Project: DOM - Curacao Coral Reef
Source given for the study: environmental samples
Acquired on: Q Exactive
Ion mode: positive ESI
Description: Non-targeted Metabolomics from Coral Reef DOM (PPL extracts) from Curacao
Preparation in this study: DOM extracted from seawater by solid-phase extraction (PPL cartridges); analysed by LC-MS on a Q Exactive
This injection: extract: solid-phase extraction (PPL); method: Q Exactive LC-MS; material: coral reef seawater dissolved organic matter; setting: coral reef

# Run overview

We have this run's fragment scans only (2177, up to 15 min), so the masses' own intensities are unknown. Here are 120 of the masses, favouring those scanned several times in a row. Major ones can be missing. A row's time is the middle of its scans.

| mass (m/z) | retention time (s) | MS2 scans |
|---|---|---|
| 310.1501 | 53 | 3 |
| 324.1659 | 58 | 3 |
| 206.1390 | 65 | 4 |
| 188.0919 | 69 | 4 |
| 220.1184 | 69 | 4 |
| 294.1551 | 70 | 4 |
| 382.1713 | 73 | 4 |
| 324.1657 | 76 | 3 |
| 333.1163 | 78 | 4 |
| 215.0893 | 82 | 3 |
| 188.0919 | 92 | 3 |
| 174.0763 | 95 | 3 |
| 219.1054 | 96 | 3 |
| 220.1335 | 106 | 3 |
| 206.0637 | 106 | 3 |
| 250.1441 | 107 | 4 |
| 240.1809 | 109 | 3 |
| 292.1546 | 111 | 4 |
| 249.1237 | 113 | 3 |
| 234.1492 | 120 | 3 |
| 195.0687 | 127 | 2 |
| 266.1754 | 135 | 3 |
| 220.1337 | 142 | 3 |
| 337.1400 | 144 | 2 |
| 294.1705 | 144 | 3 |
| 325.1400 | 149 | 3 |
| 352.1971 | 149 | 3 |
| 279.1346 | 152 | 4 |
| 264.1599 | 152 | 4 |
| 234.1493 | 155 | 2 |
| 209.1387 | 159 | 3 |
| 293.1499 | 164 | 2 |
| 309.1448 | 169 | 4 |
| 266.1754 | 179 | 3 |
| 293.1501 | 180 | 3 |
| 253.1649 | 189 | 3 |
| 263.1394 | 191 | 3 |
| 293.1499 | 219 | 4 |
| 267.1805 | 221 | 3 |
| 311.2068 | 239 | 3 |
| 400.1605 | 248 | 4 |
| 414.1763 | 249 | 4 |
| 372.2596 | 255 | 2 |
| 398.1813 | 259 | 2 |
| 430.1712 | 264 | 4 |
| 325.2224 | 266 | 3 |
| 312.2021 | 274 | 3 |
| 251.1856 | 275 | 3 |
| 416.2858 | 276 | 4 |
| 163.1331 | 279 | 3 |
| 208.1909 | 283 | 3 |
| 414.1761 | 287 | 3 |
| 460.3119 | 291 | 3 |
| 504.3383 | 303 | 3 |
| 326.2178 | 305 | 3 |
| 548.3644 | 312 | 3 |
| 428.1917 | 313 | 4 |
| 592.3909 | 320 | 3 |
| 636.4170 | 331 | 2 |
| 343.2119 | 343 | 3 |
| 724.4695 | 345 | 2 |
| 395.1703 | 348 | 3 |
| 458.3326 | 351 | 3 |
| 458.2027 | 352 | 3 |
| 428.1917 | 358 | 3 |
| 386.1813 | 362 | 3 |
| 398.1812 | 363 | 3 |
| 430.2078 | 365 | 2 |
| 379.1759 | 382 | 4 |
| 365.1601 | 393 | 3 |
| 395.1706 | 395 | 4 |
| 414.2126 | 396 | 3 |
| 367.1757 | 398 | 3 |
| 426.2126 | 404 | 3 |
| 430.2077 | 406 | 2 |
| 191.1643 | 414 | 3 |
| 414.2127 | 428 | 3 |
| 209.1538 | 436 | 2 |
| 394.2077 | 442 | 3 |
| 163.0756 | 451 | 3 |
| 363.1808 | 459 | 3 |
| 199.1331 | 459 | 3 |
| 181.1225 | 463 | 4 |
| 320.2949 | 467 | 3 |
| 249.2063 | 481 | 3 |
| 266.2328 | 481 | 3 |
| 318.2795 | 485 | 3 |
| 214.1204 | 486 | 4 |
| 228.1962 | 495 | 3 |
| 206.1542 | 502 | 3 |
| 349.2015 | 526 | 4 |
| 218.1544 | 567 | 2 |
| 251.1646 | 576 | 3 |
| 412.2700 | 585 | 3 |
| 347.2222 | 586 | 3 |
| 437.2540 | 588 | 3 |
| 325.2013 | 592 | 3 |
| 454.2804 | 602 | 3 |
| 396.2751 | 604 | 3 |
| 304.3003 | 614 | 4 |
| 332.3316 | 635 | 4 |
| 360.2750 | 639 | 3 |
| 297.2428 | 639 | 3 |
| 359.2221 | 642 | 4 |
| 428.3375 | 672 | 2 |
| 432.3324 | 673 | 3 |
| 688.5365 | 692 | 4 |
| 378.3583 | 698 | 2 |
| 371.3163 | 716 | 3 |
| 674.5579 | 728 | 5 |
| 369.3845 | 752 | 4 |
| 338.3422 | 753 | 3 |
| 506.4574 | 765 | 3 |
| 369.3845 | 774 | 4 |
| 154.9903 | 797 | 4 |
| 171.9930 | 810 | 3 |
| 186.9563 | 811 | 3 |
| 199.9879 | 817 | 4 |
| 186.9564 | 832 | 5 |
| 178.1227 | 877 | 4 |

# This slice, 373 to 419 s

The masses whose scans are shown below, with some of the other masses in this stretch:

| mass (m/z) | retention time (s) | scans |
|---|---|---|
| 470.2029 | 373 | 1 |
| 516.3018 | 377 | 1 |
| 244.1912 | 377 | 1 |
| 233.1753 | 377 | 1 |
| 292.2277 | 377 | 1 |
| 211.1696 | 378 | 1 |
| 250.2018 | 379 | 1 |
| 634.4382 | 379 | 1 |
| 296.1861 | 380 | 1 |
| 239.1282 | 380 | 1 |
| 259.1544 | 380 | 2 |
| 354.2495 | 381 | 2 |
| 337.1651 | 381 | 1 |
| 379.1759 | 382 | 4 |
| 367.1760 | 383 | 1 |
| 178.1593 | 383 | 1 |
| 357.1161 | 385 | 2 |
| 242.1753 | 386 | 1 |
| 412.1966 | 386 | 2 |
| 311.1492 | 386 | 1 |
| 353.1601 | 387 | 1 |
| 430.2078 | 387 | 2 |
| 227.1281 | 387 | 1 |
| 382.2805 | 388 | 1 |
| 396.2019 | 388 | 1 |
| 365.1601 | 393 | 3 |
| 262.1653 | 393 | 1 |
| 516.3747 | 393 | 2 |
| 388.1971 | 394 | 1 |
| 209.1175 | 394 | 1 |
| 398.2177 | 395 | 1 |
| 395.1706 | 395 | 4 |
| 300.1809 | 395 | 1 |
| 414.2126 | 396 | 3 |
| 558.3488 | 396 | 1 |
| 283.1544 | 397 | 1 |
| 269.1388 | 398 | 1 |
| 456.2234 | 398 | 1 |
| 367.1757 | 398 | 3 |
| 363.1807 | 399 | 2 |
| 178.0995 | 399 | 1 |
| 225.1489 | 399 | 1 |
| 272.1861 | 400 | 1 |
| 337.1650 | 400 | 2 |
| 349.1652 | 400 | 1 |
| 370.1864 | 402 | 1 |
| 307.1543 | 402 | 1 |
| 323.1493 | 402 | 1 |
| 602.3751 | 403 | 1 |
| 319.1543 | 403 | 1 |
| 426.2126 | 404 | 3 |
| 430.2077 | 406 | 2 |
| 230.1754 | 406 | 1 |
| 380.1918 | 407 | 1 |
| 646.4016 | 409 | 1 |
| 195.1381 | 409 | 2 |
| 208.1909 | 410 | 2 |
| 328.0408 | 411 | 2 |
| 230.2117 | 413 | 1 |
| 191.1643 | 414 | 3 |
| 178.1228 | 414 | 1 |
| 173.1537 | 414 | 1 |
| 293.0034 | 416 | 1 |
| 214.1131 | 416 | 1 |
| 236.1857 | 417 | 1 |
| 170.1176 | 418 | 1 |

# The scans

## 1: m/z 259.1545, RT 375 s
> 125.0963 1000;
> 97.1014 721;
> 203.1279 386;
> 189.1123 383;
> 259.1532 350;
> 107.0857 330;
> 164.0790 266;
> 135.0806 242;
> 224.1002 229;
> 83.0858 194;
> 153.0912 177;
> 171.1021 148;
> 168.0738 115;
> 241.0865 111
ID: The ion is C13H23O5+. (p = 1.00).
Peak formulas, by exact mass:
- 259.1532 C13H23O5+ (precursor)
- 203.1279 C10H19O4+
- 189.1123 C9H17O4+
- 171.1021 C9H15O3+
- 153.0912 C9H13O2+
- 135.0806 C9H11O+
- 125.0963 C8H13O+
- 107.0857 C8H11+
- 97.1014 C7H13+
- 83.0858 C6H11+

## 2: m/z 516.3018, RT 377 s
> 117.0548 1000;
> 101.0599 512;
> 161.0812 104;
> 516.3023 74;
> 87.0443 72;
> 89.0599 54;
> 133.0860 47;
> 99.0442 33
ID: Ion C22H46NO12+, likely [M+NH4]+ of C22H42O12; structure open. (p = 0.94).
Ranked candidates for C22H42O12 [M+NH4]+:
- CCOC(=O)CCOCCOCCOCCOCCOCCOCCOCCOCC(=O)OC: 6%
- COC(=O)COCCOCCOCCOCCOCCOCCOCCOCCOCC(C)=O (in silico): 5%
- COC(=O)CCCOCCOCCOCCOCCOCCOCCOCCOCC(=O)OC (in silico): 3%
- none of these: 86%
Peak formulas, by exact mass:
- 516.3023 C22H46NO12+ (precursor)
- 161.0812 C7H13O4+
- 133.0860 C6H13O3+
- 117.0548 C5H9O3+
- 101.0599 C5H9O2+
- 89.0599 C4H9O2+
- 87.0443 C4H7O2+

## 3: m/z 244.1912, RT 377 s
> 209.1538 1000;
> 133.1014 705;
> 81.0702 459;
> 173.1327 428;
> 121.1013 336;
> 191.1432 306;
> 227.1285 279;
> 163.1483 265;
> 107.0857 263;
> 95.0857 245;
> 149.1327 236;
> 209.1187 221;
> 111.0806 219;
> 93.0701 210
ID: The ion is C13H26NO3+. (p = 1.00).
Ranked candidates for C13H25NO3 [M+H]+:
- 13-amino-13-oxotridecanoic acid, NC(=O)CCCCCCCCCCCC(=O)O (in silico): 13%
- none of these: 87%
Peak formulas, by exact mass:
- 209.1538 C13H21O2+
- 191.1432 C13H19O+
- 173.1327 C13H17+
- 163.1483 C12H19+
- 149.1327 C11H17+
- 133.1014 C10H13+
- 121.1013 C9H13+
- 111.0806 C7H11O+
- 107.0857 C8H11+
- 95.0857 C7H11+
- 93.0701 C7H9+
- 81.0702 C6H9+

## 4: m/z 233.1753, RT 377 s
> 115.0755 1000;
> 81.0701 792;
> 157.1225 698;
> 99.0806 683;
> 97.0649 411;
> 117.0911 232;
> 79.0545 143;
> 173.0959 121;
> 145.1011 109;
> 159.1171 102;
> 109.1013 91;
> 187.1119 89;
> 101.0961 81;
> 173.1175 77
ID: The ion is C12H25O4+. (p = 0.99).
Peak formulas, by exact mass:
- 173.1175 C9H17O3+
- 157.1225 C9H17O2+
- 145.1011 C11H13+
- 117.0911 C6H13O2+
- 115.0755 C6H11O2+
- 109.1013 C8H13+
- 101.0961 C6H13O+
- 99.0806 C6H11O+
- 97.0649 C6H9O+
- 81.0701 C6H9+
- 79.0545 C6H7+

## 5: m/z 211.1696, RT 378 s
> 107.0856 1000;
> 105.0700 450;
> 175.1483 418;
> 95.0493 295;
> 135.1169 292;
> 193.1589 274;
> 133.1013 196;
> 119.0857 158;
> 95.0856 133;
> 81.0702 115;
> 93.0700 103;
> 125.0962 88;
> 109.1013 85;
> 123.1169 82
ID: Ion C13H23O2+, likely [M+H]+ of C13H22O2; structure open. (p = 0.90).
Peak formulas, by exact mass:
- 193.1589 C13H21O+
- 175.1483 C13H19+
- 135.1169 C10H15+
- 133.1013 C10H13+
- 125.0962 C8H13O+
- 123.1169 C9H15+
- 109.1013 C8H13+
- 107.0856 C8H11+
- 105.0700 C8H9+
- 95.0856 C7H11+
- 95.0493 C6H7O+
- 93.0700 C7H9+
- 81.0702 C6H9+

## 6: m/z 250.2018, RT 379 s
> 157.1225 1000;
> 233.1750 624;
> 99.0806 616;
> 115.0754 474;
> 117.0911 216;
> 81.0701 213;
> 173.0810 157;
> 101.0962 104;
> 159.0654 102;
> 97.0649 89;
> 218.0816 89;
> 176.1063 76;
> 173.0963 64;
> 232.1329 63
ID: Ion C12H28NO4+, likely [M+NH4]+ of C12H24O4; structure open. (p = 0.96).
Peak formulas, by exact mass:
- 233.1750 C12H25O4+
- 157.1225 C9H17O2+
- 117.0911 C6H13O2+
- 115.0754 C6H11O2+
- 101.0962 C6H13O+
- 99.0806 C6H11O+
- 97.0649 C6H9O+
- 81.0701 C6H9+

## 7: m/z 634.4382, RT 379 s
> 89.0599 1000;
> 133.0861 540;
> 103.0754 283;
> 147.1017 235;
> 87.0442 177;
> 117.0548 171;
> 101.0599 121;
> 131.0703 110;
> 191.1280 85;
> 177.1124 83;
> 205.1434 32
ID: Ion C29H64NO13+, likely [M+NH4]+ of C29H60O13; structure open. (p = 0.95).
Peak formulas, by exact mass:
- 191.1280 C9H19O4+
- 177.1124 C8H17O4+
- 147.1017 C7H15O3+
- 133.0861 C6H13O3+
- 131.0703 C6H11O3+
- 117.0548 C5H9O3+
- 103.0754 C5H11O2+
- 101.0599 C5H9O2+
- 89.0599 C4H9O2+
- 87.0442 C4H7O2+

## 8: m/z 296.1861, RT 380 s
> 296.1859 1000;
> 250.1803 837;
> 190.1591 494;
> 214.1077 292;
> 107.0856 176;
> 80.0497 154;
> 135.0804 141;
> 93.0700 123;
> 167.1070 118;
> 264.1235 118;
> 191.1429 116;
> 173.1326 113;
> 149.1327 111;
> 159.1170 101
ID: Ion C16H26NO4+, likely [M+H]+ of C16H25NO4; structure open. (p = 0.95).
Peak formulas, by exact mass:
- 296.1859 C16H26NO4+ (precursor)
- 250.1803 C15H24NO2+
- 214.1077 C10H16NO4+
- 191.1429 C13H19O+
- 190.1591 C13H20N+
- 173.1326 C13H17+
- 167.1070 C10H15O2+
- 159.1170 C12H15+
- 149.1327 C11H17+
- 135.0804 C9H11O+
- 107.0856 C8H11+
- 93.0700 C7H9+
- 80.0497 C5H6N+

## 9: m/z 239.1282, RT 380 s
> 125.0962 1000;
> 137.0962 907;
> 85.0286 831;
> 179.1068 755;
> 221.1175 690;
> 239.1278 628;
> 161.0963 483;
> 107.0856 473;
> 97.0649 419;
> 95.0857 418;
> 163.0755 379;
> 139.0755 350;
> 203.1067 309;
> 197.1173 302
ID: Ion C13H19O4+, likely [M+H]+ of C13H18O4; structure open. (p = 0.96).
Peak formulas, by exact mass:
- 239.1278 C13H19O4+ (precursor)
- 221.1175 C13H17O3+
- 203.1067 C13H15O2+
- 197.1173 C11H17O3+
- 179.1068 C11H15O2+
- 163.0755 C10H11O2+
- 161.0963 C11H13O+
- 139.0755 C8H11O2+
- 137.0962 C9H13O+
- 125.0962 C8H13O+
- 107.0856 C8H11+
- 97.0649 C6H9O+
- 95.0857 C7H11+
- 85.0286 C4H5O2+

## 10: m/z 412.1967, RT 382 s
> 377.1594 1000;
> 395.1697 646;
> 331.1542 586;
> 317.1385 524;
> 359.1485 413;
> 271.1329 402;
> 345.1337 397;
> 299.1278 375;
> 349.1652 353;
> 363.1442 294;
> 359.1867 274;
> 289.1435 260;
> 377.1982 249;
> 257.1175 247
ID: Ion C20H30NO8+, likely [M+NH4]+ of C20H26O8; structure open. (p = 0.97).
Peak formulas, by exact mass:
- 395.1697 C20H27O8+
- 377.1594 C20H25O7+
- 363.1442 C19H23O7+
- 359.1485 C20H23O6+
- 349.1652 C19H25O6+
- 345.1337 C19H21O6+
- 331.1542 C19H23O5+
- 317.1385 C18H21O5+
- 299.1278 C18H19O4+
- 289.1435 C17H21O4+
- 271.1329 C17H19O3+

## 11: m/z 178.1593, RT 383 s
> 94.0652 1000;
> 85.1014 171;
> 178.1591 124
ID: Ion C12H20N+, likely [M+H]+ of C12H19N; structure open. (p = 0.98).
Peak formulas, by exact mass:
- 178.1591 C12H20N+ (precursor)
- 94.0652 C6H8N+
- 85.1014 C6H13+

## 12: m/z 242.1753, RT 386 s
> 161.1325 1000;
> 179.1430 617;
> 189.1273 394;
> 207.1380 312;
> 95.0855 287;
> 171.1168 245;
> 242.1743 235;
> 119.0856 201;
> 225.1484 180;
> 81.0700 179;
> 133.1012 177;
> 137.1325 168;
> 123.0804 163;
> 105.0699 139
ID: The ion is C13H24NO3+. (p = 0.99).
Peak formulas, by exact mass:
- 242.1743 C13H24NO3+ (precursor)
- 225.1484 C13H21O3+
- 207.1380 C13H19O2+
- 189.1273 C13H17O+
- 179.1430 C12H19O+
- 171.1168 C13H15+
- 161.1325 C12H17+
- 137.1325 C10H17+
- 133.1012 C10H13+
- 123.0804 C8H11O+
- 119.0856 C9H11+
- 105.0699 C8H9+
- 95.0855 C7H11+
- 81.0700 C6H9+

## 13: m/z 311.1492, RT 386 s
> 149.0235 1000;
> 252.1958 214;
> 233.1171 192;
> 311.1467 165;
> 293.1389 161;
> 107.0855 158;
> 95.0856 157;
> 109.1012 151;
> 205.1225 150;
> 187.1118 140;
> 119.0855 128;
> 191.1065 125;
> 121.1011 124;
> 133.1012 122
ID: Ion C16H23O6+, likely [M+H]+ of C16H22O6; structure open. (p = 0.86).
Peak formulas, by exact mass:
- 311.1467 C16H23O6+ (precursor)
- 293.1389 C16H21O5+
- 233.1171 C14H17O3+
- 205.1225 C13H17O2+
- 191.1065 C12H15O2+
- 187.1118 C13H15O+
- 149.0235 C8H5O3+
- 133.1012 C10H13+
- 121.1011 C9H13+
- 119.0855 C9H11+
- 109.1012 C8H13+
- 107.0855 C8H11+
- 95.0856 C7H11+

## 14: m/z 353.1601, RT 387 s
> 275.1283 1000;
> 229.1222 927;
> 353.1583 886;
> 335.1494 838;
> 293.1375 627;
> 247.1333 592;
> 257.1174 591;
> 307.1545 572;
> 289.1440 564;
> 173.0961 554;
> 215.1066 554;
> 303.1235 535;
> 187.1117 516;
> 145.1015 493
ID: The ion is C18H25O7+. (p = 1.00).
Peak formulas, by exact mass:
- 353.1583 C18H25O7+ (precursor)
- 335.1494 C18H23O6+
- 307.1545 C17H23O5+
- 303.1235 C17H19O5+
- 289.1440 C17H21O4+
- 275.1283 C16H19O4+
- 257.1174 C16H17O3+
- 247.1333 C15H19O3+
- 229.1222 C15H17O2+
- 215.1066 C14H15O2+
- 187.1117 C13H15O+
- 173.0961 C12H13O+
- 145.1015 C11H13+

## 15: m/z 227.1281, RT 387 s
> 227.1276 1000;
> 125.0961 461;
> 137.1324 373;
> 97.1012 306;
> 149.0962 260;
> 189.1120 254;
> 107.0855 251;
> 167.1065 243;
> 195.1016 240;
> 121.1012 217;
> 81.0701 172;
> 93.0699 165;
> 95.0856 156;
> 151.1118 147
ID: The ion is C12H19O4+. A better scan would help confirm this. (p = 0.98).
Peak formulas, by exact mass:
- 227.1276 C12H19O4+ (precursor)
- 195.1016 C11H15O3+
- 189.1120 C9H17O4+
- 167.1065 C10H15O2+
- 151.1118 C10H15O+
- 149.0962 C10H13O+
- 137.1324 C10H17+
- 125.0961 C8H13O+
- 121.1012 C9H13+
- 107.0855 C8H11+
- 97.1012 C7H13+
- 95.0856 C7H11+
- 93.0699 C7H9+
- 81.0701 C6H9+

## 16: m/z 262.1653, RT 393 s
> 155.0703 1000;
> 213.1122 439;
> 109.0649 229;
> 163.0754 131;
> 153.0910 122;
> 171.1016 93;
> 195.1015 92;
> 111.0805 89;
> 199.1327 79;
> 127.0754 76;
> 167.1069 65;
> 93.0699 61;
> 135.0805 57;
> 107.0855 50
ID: Ion C12H24NO5+, likely [M+NH4]+ of C12H20O5; structure open. Some main peaks are unassigned, so the spectrum may be mixed.

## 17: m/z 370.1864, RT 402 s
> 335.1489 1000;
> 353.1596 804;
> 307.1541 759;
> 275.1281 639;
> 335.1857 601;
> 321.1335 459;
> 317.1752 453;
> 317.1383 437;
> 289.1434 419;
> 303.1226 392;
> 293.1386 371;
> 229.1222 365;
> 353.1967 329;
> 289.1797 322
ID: Ion C18H28NO7+, likely [M+NH4]+ of C18H24O7; structure open. (p = 0.97).
Peak formulas, by exact mass:
- 353.1596 C18H25O7+
- 335.1489 C18H23O6+
- 321.1335 C17H21O6+
- 317.1383 C18H21O5+
- 307.1541 C17H23O5+
- 303.1226 C17H19O5+
- 293.1386 C16H21O5+
- 289.1434 C17H21O4+
- 275.1281 C16H19O4+
- 229.1222 C15H17O2+

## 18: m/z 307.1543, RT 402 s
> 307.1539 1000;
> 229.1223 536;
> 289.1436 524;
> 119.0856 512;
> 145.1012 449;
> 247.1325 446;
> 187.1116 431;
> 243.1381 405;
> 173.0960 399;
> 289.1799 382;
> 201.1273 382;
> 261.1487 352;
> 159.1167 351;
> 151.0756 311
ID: The ion is C17H23O5+. (p = 1.00).
Peak formulas, by exact mass:
- 307.1539 C17H23O5+ (precursor)
- 289.1436 C17H21O4+
- 261.1487 C16H21O3+
- 247.1325 C15H19O3+
- 243.1381 C16H19O2+
- 229.1223 C15H17O2+
- 201.1273 C14H17O+
- 187.1116 C13H15O+
- 173.0960 C12H13O+
- 159.1167 C12H15+
- 151.0756 C9H11O2+
- 145.1012 C11H13+
- 119.0856 C9H11+

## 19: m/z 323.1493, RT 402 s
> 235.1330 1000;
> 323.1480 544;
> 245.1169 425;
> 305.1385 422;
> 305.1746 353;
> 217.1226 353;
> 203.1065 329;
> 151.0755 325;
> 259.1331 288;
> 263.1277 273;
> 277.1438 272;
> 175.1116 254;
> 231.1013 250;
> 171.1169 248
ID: The ion is C17H23O6+. (p = 1.00).
Peak formulas, by exact mass:
- 323.1480 C17H23O6+ (precursor)
- 305.1385 C17H21O5+
- 277.1438 C16H21O4+
- 263.1277 C15H19O4+
- 259.1331 C16H19O3+
- 245.1169 C15H17O3+
- 235.1330 C14H19O3+
- 231.1013 C14H15O3+
- 217.1226 C14H17O2+
- 203.1065 C13H15O2+
- 175.1116 C12H15O+
- 171.1169 C13H15+
- 151.0755 C9H11O2+

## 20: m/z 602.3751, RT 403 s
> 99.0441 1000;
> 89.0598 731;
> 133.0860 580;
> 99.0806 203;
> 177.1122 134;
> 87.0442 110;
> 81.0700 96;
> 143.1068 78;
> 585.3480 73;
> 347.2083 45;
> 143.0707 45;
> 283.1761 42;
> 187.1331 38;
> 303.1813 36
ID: Ion C27H56NO13+, likely [M+NH4]+ of C27H52O13; structure open. (p = 1.00).
Peak formulas, by exact mass:
- 585.3480 C27H53O13+
- 283.1761 C12H27O7+
- 177.1122 C8H17O4+
- 143.1068 C8H15O2+
- 143.0707 C7H11O3+
- 133.0860 C6H13O3+
- 99.0806 C6H11O+
- 99.0441 C5H7O2+
- 89.0598 C4H9O2+
- 87.0442 C4H7O2+
- 81.0700 C6H9+

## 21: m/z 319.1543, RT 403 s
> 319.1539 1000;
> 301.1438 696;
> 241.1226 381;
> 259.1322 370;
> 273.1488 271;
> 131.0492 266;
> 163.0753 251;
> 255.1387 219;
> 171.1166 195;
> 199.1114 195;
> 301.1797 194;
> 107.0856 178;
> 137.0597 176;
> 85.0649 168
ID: The ion is C18H23O5+. (p = 1.00).
Peak formulas, by exact mass:
- 319.1539 C18H23O5+ (precursor)
- 301.1438 C18H21O4+
- 273.1488 C17H21O3+
- 259.1322 C16H19O3+
- 255.1387 C17H19O2+
- 241.1226 C16H17O2+
- 199.1114 C14H15O+
- 171.1166 C13H15+
- 163.0753 C10H11O2+
- 137.0597 C8H9O2+
- 131.0492 C9H7O+
- 107.0856 C8H11+
- 85.0649 C5H9O+

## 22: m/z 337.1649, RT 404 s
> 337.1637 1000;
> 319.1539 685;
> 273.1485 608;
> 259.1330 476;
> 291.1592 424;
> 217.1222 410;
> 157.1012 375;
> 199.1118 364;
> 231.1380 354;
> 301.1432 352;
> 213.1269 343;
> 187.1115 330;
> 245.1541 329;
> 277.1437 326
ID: The ion is C18H25O6+. (p = 1.00).
Peak formulas, by exact mass:
- 337.1637 C18H25O6+ (precursor)
- 319.1539 C18H23O5+
- 301.1432 C18H21O4+
- 291.1592 C17H23O4+
- 277.1437 C16H21O4+
- 273.1485 C17H21O3+
- 259.1330 C16H19O3+
- 245.1541 C16H21O2+
- 231.1380 C15H19O2+
- 217.1222 C14H17O2+
- 213.1269 C15H17O+
- 199.1118 C14H15O+
- 187.1115 C13H15O+
- 157.1012 C12H13+

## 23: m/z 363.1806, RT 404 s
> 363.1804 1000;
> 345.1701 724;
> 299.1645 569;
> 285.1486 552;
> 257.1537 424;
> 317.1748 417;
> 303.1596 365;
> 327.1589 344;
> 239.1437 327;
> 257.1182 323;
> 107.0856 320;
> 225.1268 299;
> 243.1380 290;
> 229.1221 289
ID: The ion is C20H27O6+. (p = 1.00).
Peak formulas, by exact mass:
- 363.1804 C20H27O6+ (precursor)
- 345.1701 C20H25O5+
- 327.1589 C20H23O4+
- 317.1748 C19H25O4+
- 303.1596 C18H23O4+
- 299.1645 C19H23O3+
- 285.1486 C18H21O3+
- 257.1537 C17H21O2+
- 257.1182 C16H17O3+
- 243.1380 C16H19O2+
- 239.1437 C17H19O+
- 229.1221 C15H17O2+
- 225.1268 C16H17O+
- 107.0856 C8H11+

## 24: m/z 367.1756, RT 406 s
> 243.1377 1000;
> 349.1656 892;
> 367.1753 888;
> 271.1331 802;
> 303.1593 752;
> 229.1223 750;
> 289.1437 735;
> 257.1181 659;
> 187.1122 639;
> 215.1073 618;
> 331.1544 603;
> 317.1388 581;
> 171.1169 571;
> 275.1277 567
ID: Ion C19H27O7+, likely [M+H]+ of C19H26O7; structure open. (p = 0.95).
Peak formulas, by exact mass:
- 367.1753 C19H27O7+ (precursor)
- 349.1656 C19H25O6+
- 331.1544 C19H23O5+
- 317.1388 C18H21O5+
- 303.1593 C18H23O4+
- 289.1437 C17H21O4+
- 275.1277 C16H19O4+
- 271.1331 C17H19O3+
- 257.1181 C16H17O3+
- 243.1377 C16H19O2+
- 229.1223 C15H17O2+
- 215.1073 C14H15O2+
- 187.1122 C13H15O+
- 171.1169 C13H15+

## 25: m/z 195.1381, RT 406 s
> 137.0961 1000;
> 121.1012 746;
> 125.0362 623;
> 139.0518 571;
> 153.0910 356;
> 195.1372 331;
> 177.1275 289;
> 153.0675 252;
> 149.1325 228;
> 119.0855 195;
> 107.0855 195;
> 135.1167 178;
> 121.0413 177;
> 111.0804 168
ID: Ion C12H19O2+, likely [M+H]+ of C12H18O2; structure open. (p = 0.92).
Peak formulas, by exact mass:
- 195.1372 C12H19O2+ (precursor)
- 177.1275 C12H17O+
- 153.0910 C9H13O2+
- 149.1325 C11H17+
- 137.0961 C9H13O+
- 135.1167 C10H15+
- 121.1012 C9H13+
- 119.0855 C9H11+
- 111.0804 C7H11O+
- 107.0855 C8H11+

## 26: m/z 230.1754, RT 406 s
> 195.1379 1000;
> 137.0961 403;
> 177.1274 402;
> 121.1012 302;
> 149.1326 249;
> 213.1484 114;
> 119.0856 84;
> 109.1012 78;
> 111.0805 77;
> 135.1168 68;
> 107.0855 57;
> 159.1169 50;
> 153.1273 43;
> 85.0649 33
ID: Ion C12H24NO3+, likely [M+NH4]+ of C12H20O3; structure open. (p = 0.97).
Peak formulas, by exact mass:
- 213.1484 C12H21O3+
- 195.1379 C12H19O2+
- 177.1274 C12H17O+
- 159.1169 C12H15+
- 153.1273 C10H17O+
- 149.1326 C11H17+
- 137.0961 C9H13O+
- 135.1168 C10H15+
- 121.1012 C9H13+
- 119.0856 C9H11+
- 111.0805 C7H11O+
- 109.1012 C8H13+
- 107.0855 C8H11+

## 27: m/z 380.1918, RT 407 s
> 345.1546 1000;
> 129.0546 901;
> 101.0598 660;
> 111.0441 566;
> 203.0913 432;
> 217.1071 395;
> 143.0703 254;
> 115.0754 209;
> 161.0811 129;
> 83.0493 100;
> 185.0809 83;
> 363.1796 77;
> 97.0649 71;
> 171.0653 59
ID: Ion C16H30NO9+, likely [M+NH4]+ of C16H26O9; structure open. (p = 1.00).
Peak formulas, by exact mass:
- 345.1546 C16H25O8+
- 217.1071 C10H17O5+
- 203.0913 C9H15O5+
- 185.0809 C9H13O4+
- 171.0653 C8H11O4+
- 161.0811 C7H13O4+
- 143.0703 C7H11O3+
- 129.0546 C6H9O3+
- 115.0754 C6H11O2+
- 111.0441 C6H7O2+
- 101.0598 C5H9O2+
- 97.0649 C6H9O+
- 83.0493 C5H7O+

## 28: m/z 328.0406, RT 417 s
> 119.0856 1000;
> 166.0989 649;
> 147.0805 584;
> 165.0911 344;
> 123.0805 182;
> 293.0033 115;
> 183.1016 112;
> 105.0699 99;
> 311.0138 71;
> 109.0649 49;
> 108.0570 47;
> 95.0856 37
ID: Tentative formulas, best first: C14H15ClNO4S+ 0.42. Precursor loses H2O + NH3 to 293.0033. Small ions: 123.0805 C8H11O+, 119.0856 C9H11+, 105.0699 C8H9+.

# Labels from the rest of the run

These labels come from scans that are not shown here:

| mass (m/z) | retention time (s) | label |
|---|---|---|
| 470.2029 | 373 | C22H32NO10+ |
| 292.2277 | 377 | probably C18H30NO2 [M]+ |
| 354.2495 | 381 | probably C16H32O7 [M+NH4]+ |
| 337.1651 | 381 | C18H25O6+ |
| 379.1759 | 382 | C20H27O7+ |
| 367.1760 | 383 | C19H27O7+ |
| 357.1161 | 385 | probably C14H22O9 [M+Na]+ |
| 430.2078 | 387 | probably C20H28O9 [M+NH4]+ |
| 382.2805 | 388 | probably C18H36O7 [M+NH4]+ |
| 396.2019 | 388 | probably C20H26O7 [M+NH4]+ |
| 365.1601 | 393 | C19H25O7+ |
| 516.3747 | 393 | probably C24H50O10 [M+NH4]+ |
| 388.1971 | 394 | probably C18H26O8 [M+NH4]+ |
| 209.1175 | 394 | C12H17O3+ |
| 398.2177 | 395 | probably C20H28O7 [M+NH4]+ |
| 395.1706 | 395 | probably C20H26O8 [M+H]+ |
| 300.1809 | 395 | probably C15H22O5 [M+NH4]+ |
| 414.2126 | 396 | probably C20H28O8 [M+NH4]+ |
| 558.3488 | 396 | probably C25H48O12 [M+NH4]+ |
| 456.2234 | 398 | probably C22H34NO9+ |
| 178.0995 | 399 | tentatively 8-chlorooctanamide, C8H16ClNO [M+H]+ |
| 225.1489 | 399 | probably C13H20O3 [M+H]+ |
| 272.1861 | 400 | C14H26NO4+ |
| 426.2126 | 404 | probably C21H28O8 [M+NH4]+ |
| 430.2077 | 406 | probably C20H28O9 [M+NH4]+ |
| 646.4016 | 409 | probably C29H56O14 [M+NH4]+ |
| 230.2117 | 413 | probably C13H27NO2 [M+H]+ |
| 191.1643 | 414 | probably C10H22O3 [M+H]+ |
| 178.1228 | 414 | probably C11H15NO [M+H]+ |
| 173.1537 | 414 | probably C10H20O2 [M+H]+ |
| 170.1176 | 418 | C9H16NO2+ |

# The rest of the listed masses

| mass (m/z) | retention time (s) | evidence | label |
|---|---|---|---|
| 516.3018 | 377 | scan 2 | probably C22H42O12 [M+NH4]+, in a PEG-type series, so probably a contaminant |
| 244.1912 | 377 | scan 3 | C13H26NO3+ |
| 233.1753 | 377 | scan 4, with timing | probably [M+H]+ of the molecule that gives 250.2018 (C12H24O4) |
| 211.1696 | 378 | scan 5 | probably C13H22O2 [M+H]+ |
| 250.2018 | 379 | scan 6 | probably C12H24O4 [M+NH4]+ |
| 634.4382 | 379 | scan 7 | probably C29H60O13 [M+NH4]+ |
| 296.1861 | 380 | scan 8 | probably C16H25NO4 [M+H]+ |
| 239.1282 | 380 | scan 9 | probably C13H18O4 [M+H]+ |
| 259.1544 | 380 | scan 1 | C13H23O5+ |
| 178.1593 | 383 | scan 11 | probably C12H19N [M+H]+ |
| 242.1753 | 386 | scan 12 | C13H24NO3+ |
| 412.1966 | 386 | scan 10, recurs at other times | probably C20H26O8 [M+NH4]+ (perhaps background, or a peak's tail) |
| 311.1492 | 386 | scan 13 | probably C16H22O6 [M+H]+ |
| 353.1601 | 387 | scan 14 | C18H25O7+ |
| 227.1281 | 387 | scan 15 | probably C12H19O4+ |
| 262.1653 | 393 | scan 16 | probably C12H20O5 [M+NH4]+ (the spectrum may be mixed) |
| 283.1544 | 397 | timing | probably [M+H]+ of the molecule that gives 300.1809 (C15H22O5) |
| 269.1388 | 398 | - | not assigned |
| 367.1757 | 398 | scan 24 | probably C19H26O7 [M+H]+ |
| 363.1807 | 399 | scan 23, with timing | probably [M+H-H2O]+ of the molecule that gives 398.2177 (C20H28O7) |
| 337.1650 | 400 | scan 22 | C18H25O6+ |
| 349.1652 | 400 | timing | probably [M+H-H2O]+ of the molecule that gives 367.1757 (C19H26O7) |
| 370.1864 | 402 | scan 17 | probably C18H24O7 [M+NH4]+ |
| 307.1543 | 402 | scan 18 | C17H23O5+ |
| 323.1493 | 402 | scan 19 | C17H23O6+ |
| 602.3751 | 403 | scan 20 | probably C27H52O13 [M+NH4]+ |
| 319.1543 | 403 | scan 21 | C18H23O5+ |
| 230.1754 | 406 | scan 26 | probably C12H20O3 [M+NH4]+ |
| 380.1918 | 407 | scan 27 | probably C16H26O9 [M+NH4]+ |
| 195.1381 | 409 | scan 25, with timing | probably [M+H-H2O]+ of the molecule that gives 230.1754 (C12H20O3) |
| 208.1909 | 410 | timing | probably [M+NH4]+ of the molecule that gives 191.1643 (C10H22O3) |
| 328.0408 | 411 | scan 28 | not assigned |
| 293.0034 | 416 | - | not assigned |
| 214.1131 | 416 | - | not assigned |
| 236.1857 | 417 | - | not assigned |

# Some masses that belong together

- At 379 s, 2 masses probably come from one molecule, C12H24O4: 250.2018 [M+NH4]+ and 233.1753 [M+H]+.
- At 395 s, 2 masses probably come from one molecule, C20H28O7: 398.2177 [M+NH4]+ and 363.1807 [M+H-H2O]+.
- At 395 s, 2 masses probably come from one molecule, C15H22O5: 300.1809 [M+NH4]+ and 283.1544 [M+H]+.
- At 398 s, 2 masses probably come from one molecule, C19H26O7: 367.1757 [M+H]+ and 349.1652 [M+H-H2O]+.
- At 406 s, 2 masses probably come from one molecule, C12H20O3: 230.1754 [M+NH4]+ and 195.1381 [M+H-H2O]+.
- At 414 s, 2 masses probably come from one molecule, C10H22O3: 191.1643 [M+H]+ and 208.1909 [M+NH4]+.